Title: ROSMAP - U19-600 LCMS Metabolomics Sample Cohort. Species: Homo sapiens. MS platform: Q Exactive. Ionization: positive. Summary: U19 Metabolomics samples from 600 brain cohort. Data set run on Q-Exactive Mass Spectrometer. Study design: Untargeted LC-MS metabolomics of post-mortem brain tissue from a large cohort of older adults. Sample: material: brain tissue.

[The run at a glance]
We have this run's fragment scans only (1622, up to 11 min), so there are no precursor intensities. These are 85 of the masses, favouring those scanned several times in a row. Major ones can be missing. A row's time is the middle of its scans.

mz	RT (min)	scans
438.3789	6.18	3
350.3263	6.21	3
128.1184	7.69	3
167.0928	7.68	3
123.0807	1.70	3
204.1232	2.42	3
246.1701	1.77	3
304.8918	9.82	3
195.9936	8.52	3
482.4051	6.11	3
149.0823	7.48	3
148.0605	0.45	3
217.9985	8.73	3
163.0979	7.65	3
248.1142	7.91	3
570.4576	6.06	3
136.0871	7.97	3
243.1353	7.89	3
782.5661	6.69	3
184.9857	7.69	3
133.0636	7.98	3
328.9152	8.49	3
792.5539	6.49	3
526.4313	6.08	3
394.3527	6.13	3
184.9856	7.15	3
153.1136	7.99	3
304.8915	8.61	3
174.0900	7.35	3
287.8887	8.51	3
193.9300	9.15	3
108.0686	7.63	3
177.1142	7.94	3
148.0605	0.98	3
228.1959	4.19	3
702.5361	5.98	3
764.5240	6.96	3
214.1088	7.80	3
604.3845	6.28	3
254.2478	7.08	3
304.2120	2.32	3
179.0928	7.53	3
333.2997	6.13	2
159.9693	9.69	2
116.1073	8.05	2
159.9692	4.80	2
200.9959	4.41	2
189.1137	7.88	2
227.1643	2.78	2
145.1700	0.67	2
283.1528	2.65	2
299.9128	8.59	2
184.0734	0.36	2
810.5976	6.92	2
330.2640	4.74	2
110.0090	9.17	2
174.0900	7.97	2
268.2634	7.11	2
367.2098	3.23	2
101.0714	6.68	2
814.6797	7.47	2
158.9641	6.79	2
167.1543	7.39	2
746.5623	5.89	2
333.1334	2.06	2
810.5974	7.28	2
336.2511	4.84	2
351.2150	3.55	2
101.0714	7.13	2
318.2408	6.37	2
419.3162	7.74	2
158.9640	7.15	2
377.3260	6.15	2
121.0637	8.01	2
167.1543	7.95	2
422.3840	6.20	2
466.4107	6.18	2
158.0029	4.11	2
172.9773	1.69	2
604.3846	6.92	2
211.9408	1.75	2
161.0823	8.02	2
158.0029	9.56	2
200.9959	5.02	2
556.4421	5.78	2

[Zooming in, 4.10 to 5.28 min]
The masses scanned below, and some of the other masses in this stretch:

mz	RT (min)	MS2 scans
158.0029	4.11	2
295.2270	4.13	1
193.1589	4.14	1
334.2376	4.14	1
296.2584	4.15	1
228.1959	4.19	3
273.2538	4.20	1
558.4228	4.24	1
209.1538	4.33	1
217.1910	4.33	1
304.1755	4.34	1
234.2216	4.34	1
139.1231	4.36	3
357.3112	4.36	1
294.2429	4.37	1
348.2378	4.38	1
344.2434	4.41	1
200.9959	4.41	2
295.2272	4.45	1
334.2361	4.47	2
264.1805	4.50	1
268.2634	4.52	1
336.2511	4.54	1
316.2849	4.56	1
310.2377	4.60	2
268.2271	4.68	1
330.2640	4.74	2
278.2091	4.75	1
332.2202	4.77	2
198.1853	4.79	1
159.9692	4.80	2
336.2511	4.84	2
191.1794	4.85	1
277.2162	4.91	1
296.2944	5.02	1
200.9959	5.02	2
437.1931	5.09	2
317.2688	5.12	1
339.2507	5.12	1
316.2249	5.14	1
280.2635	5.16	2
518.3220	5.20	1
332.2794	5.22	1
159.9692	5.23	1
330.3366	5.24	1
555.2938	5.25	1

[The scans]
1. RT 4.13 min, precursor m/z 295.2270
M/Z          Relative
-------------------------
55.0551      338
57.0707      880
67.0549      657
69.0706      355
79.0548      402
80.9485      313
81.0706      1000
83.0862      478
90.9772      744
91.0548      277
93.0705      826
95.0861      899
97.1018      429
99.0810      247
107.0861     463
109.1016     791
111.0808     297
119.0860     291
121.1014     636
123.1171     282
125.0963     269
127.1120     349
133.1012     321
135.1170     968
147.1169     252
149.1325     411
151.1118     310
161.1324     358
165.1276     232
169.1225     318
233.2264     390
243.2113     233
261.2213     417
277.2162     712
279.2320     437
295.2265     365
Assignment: The ion is C18H31O3+. Confidence 1.00.
Fragment ions: 55.0551 C4H7+ | 57.0707 C4H9+ | 67.0549 C5H7+ | 69.0706 C5H9+ | 79.0548 C6H7+ | 81.0706 C6H9+ | 83.0862 C6H11+ | 91.0548 C7H7+ | 93.0705 C7H9+ | 95.0861 C7H11+ | 97.1018 C7H13+ | 99.0810 C6H11O+ | 107.0861 C8H11+ | 109.1016 C8H13+ | 111.0808 C7H11O+ | 119.0860 C9H11+ | 121.1014 C9H13+ | 123.1171 C9H15+ | 125.0963 C8H13O+ | 127.1120 C8H15O+ | 133.1012 C10H13+ | 135.1170 C10H15+ | 147.1169 C11H15+ | 149.1325 C11H17+ | 151.1118 C10H15O+ | 161.1324 C12H17+ | 165.1276 C11H17O+ | 169.1225 C10H17O2+ | 233.2264 C17H29+ (loss of CH2O3) | 277.2162 C18H29O2+ (loss of H2O) | 295.2265 precursor

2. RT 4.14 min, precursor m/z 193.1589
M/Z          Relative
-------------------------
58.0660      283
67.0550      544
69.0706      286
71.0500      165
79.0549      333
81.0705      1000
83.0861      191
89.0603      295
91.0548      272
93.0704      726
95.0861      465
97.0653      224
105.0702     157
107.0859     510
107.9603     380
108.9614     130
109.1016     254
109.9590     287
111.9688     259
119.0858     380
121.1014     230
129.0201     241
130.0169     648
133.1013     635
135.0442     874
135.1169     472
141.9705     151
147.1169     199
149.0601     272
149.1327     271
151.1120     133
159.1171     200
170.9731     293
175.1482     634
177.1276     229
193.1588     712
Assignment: The ion is C13H21O+. May be an in-source fragment. Confidence 0.93.
Fragment ions: 67.0550 C5H7+ | 69.0706 C5H9+ | 71.0500 C4H7O+ | 79.0549 C6H7+ | 81.0705 C6H9+ | 83.0861 C6H11+ | 91.0548 C7H7+ | 93.0704 C7H9+ | 95.0861 C7H11+ (loss of C6H10O) | 97.0653 C6H9O+ (loss of C7H12) | 105.0702 C8H9+ (loss of C5H12O) | 107.0859 C8H11+ (loss of C5H10O) | 109.1016 C8H13+ (loss of C5H8O) | 119.0858 C9H11+ (loss of C4H10O) | 121.1014 C9H13+ (loss of C4H8O) | 133.1013 C10H13+ (loss of C3H8O) | 135.1169 C10H15+ (loss of C3H6O) | 147.1169 C11H15+ (loss of C2H6O) | 149.1327 C11H17+ (loss of C2H4O) | 151.1120 C10H15O+ (loss of C3H6) | 159.1171 C12H15+ | 175.1482 C13H19+ (loss of H2O) | 177.1276 C12H17O+ (loss of CH4) | 193.1588 precursor

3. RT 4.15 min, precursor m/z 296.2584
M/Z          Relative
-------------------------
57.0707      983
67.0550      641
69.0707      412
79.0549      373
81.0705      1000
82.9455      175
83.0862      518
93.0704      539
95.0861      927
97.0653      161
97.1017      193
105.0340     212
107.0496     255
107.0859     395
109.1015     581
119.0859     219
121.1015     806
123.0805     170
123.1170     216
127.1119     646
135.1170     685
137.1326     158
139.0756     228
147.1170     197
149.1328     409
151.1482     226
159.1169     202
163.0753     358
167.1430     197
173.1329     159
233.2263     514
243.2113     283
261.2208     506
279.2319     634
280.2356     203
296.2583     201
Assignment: The ion is C18H34NO2+. Confidence 1.00.
Fragment ions: 57.0707 C4H9+ | 67.0550 C5H7+ | 69.0707 C5H9+ | 79.0549 C6H7+ | 81.0705 C6H9+ | 83.0862 C6H11+ | 93.0704 C7H9+ | 95.0861 C7H11+ | 97.0653 C6H9O+ | 97.1017 C7H13+ | 105.0340 C7H5O+ | 107.0496 C7H7O+ | 107.0859 C8H11+ | 109.1015 C8H13+ | 119.0859 C9H11+ | 121.1015 C9H13+ | 123.0805 C8H11O+ | 123.1170 C9H15+ | 127.1119 C8H15O+ | 135.1170 C10H15+ | 137.1326 C10H17+ | 139.0756 C8H11O2+ | 147.1170 C11H15+ | 149.1328 C11H17+ | 151.1482 C11H19+ | 159.1169 C12H15+ | 167.1430 C11H19O+ | 233.2263 C17H29+ (loss of CH5NO2) | 243.2113 C18H27+ (loss of 2 H2O + NH3) | 279.2319 C18H31O2+ (loss of NH3) | 296.2583 precursor

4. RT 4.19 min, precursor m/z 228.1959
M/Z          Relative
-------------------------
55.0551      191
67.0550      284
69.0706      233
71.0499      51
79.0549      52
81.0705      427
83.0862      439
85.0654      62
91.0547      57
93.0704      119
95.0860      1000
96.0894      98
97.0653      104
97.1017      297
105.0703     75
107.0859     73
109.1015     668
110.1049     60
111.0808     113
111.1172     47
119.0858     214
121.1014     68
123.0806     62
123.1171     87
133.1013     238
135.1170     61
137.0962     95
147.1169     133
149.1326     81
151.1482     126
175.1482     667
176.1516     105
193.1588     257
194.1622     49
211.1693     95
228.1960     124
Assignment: The ion is C13H26NO2+. Confidence 1.00.
Fragment ions: 55.0551 C4H7+ | 67.0550 C5H7+ | 69.0706 C5H9+ | 71.0499 C4H7O+ | 79.0549 C6H7+ | 81.0705 C6H9+ | 83.0862 C6H11+ | 85.0654 C5H9O+ | 91.0547 C7H7+ | 93.0704 C7H9+ | 95.0860 C7H11+ | 97.0653 C6H9O+ | 97.1017 C7H13+ | 105.0703 C8H9+ | 107.0859 C8H11+ | 109.1015 C8H13+ | 111.0808 C7H11O+ | 111.1172 C8H15+ | 119.0858 C9H11+ | 121.1014 C9H13+ | 123.0806 C8H11O+ | 123.1171 C9H15+ | 133.1013 C10H13+ | 135.1170 C10H15+ | 147.1169 C11H15+ | 149.1326 C11H17+ | 151.1482 C11H19+ (loss of C2H7NO2) | 175.1482 C13H19+ (loss of 2 H2O + NH3) | 193.1588 C13H21O+ (loss of H2O + NH3) | 211.1693 C13H23O2+ (loss of NH3) | 228.1960 precursor

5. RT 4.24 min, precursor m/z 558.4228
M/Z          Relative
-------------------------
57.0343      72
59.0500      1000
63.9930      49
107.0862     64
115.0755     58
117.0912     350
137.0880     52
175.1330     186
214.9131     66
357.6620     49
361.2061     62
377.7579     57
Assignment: [M+NH4]+ of C27H56O10: PPG (9), CC(O)COC(C)COC(C)COC(C)COC(C)COC(C)COC(C)COC(C)COC(C)CO. Confidence 0.96.
Fragment ions: 57.0343 C3H5O+ | 59.0500 C3H7O+ | 107.0862 C8H11+ | 115.0755 C6H11O2+ | 117.0912 C6H13O2+ | 175.1330 C9H19O3+
Possible structures for C27H56O10 [M+NH4]+ (probability): 96% PPG (9), CC(O)COC(C)COC(C)COC(C)COC(C)COC(C)COC(C)COC(C)COC(C)CO | 4% not listed

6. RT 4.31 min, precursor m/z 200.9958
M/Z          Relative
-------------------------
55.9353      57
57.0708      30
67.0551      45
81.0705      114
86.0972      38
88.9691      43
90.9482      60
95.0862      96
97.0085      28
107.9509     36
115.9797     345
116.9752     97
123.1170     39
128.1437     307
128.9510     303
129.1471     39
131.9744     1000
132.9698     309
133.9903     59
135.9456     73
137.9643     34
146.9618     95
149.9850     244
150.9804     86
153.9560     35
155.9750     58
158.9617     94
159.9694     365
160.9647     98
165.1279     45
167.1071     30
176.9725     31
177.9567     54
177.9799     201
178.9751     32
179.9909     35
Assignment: Likely inorganic or metal-containing ion. Confidence 0.80.

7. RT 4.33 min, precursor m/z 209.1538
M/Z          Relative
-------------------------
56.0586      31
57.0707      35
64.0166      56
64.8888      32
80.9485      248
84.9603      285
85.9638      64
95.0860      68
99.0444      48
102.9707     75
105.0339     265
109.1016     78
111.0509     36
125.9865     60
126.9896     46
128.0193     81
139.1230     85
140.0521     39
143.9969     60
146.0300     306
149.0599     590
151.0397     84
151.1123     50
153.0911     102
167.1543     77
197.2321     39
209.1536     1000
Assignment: Best ion formula, uncertain: C13H21O2+. This scan alone may not settle the call. Much of the strong signal is not assigned to this ion.

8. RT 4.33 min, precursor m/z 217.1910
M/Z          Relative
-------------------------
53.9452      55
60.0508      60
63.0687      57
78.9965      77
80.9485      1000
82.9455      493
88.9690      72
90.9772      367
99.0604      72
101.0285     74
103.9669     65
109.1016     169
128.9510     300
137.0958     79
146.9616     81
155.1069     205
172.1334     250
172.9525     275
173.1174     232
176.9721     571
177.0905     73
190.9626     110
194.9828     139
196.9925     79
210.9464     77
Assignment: Best ion formula, uncertain: C11H25N2O2+. Another ion of the same compound would help confirm this. Much of the strong signal is not assigned to this ion.

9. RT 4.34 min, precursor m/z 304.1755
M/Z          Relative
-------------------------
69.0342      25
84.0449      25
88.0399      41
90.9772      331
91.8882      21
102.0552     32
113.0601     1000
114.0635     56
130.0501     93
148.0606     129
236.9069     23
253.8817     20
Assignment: [M+NH4]+ of C14H22O6; best candidate, uncertain: C=C(C)C(=O)OCCOCCOCCOC(=O)C(=C)C. Confidence 0.68.
Fragment ions: 113.0601 C6H9O2+
Possible structures for C14H22O6 [M+NH4]+ (probability): 68% C=C(C)C(=O)OCCOCCOCCOC(=O)C(=C)C | 4% CC=CC(=O)OCCOCCOCCOC(=O)C=CC | 3% C=C(C)C(=O)OC(C)OCCOC(C)OC(=O)C(=C)C | 3% C=C(C)C(=O)OC(C)OC(C)OC(C)OC(=O)C(=C)C | 22% not listed

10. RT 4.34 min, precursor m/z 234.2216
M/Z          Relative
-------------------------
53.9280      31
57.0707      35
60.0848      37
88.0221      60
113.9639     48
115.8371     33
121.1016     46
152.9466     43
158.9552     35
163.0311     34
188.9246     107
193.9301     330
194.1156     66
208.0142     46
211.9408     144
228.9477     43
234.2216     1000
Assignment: Best ion formula, uncertain: C16H28N+. This scan alone may not settle the call.

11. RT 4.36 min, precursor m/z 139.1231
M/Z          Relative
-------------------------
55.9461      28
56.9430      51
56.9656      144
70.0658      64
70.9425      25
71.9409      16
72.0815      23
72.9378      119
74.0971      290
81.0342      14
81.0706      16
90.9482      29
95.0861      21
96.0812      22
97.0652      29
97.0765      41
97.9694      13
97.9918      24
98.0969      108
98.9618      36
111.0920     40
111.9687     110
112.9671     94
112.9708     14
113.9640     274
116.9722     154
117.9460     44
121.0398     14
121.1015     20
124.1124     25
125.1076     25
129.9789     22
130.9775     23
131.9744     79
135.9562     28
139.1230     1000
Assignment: Best ion formula, uncertain: C8H15N2+. This spectrum alone may not be enough to confirm it.

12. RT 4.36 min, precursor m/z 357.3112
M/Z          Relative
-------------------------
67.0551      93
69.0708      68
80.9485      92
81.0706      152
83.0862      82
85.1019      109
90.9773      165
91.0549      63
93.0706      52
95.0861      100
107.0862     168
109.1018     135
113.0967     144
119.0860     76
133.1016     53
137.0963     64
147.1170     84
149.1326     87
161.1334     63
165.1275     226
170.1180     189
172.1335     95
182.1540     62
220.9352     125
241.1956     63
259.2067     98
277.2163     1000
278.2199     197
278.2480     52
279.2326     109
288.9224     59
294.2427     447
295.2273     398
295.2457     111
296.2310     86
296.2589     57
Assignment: Best ion formula, uncertain: C20H41N2O3+. Another ion of the same compound would help confirm this. Much of the strong signal is not assigned to this ion.

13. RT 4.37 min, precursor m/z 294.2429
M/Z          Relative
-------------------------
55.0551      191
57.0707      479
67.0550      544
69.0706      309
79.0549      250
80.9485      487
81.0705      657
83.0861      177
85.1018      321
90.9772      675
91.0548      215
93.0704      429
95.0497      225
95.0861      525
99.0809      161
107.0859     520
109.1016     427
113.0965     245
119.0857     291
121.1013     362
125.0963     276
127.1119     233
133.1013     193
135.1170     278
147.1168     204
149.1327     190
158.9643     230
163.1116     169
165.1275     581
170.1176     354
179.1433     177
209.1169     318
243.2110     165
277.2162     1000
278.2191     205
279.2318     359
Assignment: A weak lead: FA 18:3;O amide, C18H31NO2, [M+H]+. Confidence 0.82.
Fragment ions: 55.0551 C4H7+ | 57.0707 C4H9+ | 67.0550 C5H7+ | 69.0706 C5H9+ | 79.0549 C6H7+ | 81.0705 C6H9+ | 83.0861 C6H11+ | 85.1018 C6H13+ | 91.0548 C7H7+ | 93.0704 C7H9+ | 95.0497 C6H7O+ | 95.0861 C7H11+ | 99.0809 C6H11O+ | 107.0859 C8H11+ | 109.1016 C8H13+ | 113.0965 C7H13O+ | 119.0857 C9H11+ | 121.1013 C9H13+ | 125.0963 C8H13O+ | 127.1119 C8H15O+ | 133.1013 C10H13+ | 135.1170 C10H15+ | 147.1168 C11H15+ | 149.1327 C11H17+ | 163.1116 C11H15O+ | 165.1275 C11H17O+ | 170.1176 C9H16NO2+ | 179.1433 C12H19O+ | 277.2162 C18H29O2+ (loss of NH3)

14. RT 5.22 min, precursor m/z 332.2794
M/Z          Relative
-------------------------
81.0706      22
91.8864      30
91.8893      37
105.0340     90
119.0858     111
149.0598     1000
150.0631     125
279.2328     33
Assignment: Best ion formula, uncertain: C18H38NO4+.

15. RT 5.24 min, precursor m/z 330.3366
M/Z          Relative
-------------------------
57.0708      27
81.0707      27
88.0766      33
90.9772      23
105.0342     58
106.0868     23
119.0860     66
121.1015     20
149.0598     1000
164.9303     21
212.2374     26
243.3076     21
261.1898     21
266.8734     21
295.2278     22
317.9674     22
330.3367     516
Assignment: Ion C20H44NO2+, likely [M+NH4]+ of C20H40O2; structure open.

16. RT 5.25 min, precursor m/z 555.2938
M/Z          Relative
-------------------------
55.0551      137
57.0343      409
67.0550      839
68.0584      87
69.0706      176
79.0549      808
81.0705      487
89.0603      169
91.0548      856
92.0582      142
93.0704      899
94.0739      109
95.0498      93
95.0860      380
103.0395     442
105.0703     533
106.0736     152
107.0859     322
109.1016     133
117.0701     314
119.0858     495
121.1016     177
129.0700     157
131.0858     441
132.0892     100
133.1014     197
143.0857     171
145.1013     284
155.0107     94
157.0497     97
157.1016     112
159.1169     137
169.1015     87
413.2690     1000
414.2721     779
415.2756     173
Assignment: Best ion formula, uncertain: C25H48O11P+. Another ion of the same compound would help confirm this. Confidence 0.54.
Fragment ions: 55.0551 C4H7+ | 57.0343 C3H5O+ | 67.0550 C5H7+ | 69.0706 C5H9+ | 79.0549 C6H7+ | 81.0705 C6H9+ | 89.0603 C4H9O2+ | 91.0548 C7H7+ | 93.0704 C7H9+ | 95.0498 C6H7O+ | 95.0860 C7H11+ | 103.0395 C4H7O3+ | 105.0703 C8H9+ | 107.0859 C8H11+ | 109.1016 C8H13+ | 117.0701 C9H9+ | 119.0858 C9H11+ | 121.1016 C9H13+ | 129.0700 C10H9+ | 131.0858 C10H11+ | 133.1014 C10H13+ | 143.0857 C11H11+ | 145.1013 C11H13+ | 155.0107 C3H8O5P+ | 157.0497 C7H9O4+ | 157.1016 C12H13+ | 159.1169 C12H15+ | 169.1015 C13H13+

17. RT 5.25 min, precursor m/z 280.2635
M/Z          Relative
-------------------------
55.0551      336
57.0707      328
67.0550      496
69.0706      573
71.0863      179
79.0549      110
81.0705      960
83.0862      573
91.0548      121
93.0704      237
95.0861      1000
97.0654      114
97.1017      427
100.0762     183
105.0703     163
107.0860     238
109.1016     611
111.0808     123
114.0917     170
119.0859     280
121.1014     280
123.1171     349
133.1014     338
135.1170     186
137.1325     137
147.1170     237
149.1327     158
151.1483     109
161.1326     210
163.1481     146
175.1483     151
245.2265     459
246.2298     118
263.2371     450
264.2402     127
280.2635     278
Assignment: A weak lead: FA 18:2 amide, C18H33NO, [M+H]+. Confidence 0.66.
Fragment ions: 55.0551 C4H7+ | 57.0707 C4H9+ | 67.0550 C5H7+ | 69.0706 C5H9+ | 71.0863 C5H11+ | 79.0549 C6H7+ | 81.0705 C6H9+ | 83.0862 C6H11+ | 91.0548 C7H7+ | 93.0704 C7H9+ | 95.0861 C7H11+ | 97.0654 C6H9O+ | 97.1017 C7H13+ | 100.0762 C5H10NO+ | 105.0703 C8H9+ | 107.0860 C8H11+ | 109.1016 C8H13+ | 111.0808 C7H11O+ | 114.0917 C6H12NO+ | 119.0859 C9H11+ | 121.1014 C9H13+ | 123.1171 C9H15+ | 133.1014 C10H13+ | 135.1170 C10H15+ | 137.1325 C10H17+ | 147.1170 C11H15+ | 149.1327 C11H17+ | 151.1483 C11H19+ | 163.1481 C12H19+ | 245.2265 C18H29+ (loss of H2O + NH3) | 263.2371 C18H31O+ (loss of NH3) | 280.2635 precursor

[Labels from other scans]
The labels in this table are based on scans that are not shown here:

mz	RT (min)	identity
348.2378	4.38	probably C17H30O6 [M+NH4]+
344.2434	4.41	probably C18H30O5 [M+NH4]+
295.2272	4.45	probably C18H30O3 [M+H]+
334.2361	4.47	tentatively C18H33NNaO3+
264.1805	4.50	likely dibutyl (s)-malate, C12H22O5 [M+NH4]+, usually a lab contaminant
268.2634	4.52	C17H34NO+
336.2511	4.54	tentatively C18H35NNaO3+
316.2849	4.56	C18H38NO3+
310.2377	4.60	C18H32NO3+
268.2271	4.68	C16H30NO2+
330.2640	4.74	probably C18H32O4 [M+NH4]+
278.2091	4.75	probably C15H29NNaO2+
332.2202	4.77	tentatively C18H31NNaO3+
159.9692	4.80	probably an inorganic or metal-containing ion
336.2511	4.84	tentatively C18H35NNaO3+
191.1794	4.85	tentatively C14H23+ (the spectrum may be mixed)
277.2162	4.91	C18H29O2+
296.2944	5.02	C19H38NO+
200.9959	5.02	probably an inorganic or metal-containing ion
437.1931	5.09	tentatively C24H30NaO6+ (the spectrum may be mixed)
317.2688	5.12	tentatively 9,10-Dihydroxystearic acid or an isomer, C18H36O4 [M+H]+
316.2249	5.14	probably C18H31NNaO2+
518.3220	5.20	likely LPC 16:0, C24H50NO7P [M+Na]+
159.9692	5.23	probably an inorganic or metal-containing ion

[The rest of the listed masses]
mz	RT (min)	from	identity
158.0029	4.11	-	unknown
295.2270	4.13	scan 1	C18H31O3+
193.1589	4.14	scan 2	C13H21O+
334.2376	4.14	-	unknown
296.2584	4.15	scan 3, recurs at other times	C18H34NO2+ (perhaps background, or a peak's tail)
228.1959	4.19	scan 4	C13H26NO2+
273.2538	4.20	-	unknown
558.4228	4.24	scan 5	PPG (9), C27H56O10 [M+NH4]+, usually a lab contaminant
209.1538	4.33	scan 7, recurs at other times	tentatively C13H21O2+ (the spectrum may be mixed) (perhaps background, or a peak's tail)
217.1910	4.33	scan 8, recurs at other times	tentatively C11H25N2O2+ (the spectrum may be mixed) (perhaps background, or a peak's tail)
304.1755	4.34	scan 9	tentatively C=C(C)C(=O)OCCOCCOCCOC(=O)C(=C)C, C14H22O6 [M+NH4]+, usually a lab contaminant
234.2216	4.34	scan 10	tentatively C16H28N+
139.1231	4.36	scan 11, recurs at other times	tentatively C8H15N2+ (perhaps background, or a peak's tail)
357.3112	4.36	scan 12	tentatively C20H41N2O3+ (the spectrum may be mixed)
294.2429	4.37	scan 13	tentatively FA 18:3;O amide, C18H31NO2 [M+H]+
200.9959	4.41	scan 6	probably an inorganic or metal-containing ion
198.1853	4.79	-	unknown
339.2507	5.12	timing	probably [M+Na]+ of the molecule that gives 317.2688 (tentatively 9,10-Dihydroxystearic acid or an isomer)
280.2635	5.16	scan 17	tentatively FA 18:2 amide, C18H33NO [M+H]+
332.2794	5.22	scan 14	tentatively C18H38NO4+
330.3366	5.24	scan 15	probably C20H40O2 [M+NH4]+
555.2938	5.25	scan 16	tentatively C25H48O11P+

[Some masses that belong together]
- At 5.12 min, 2 masses probably come from one molecule, tentatively 9,10-Dihydroxystearic acid or an isomer (C18H36O4): 317.2688 [M+H]+ and 339.2507 [M+Na]+.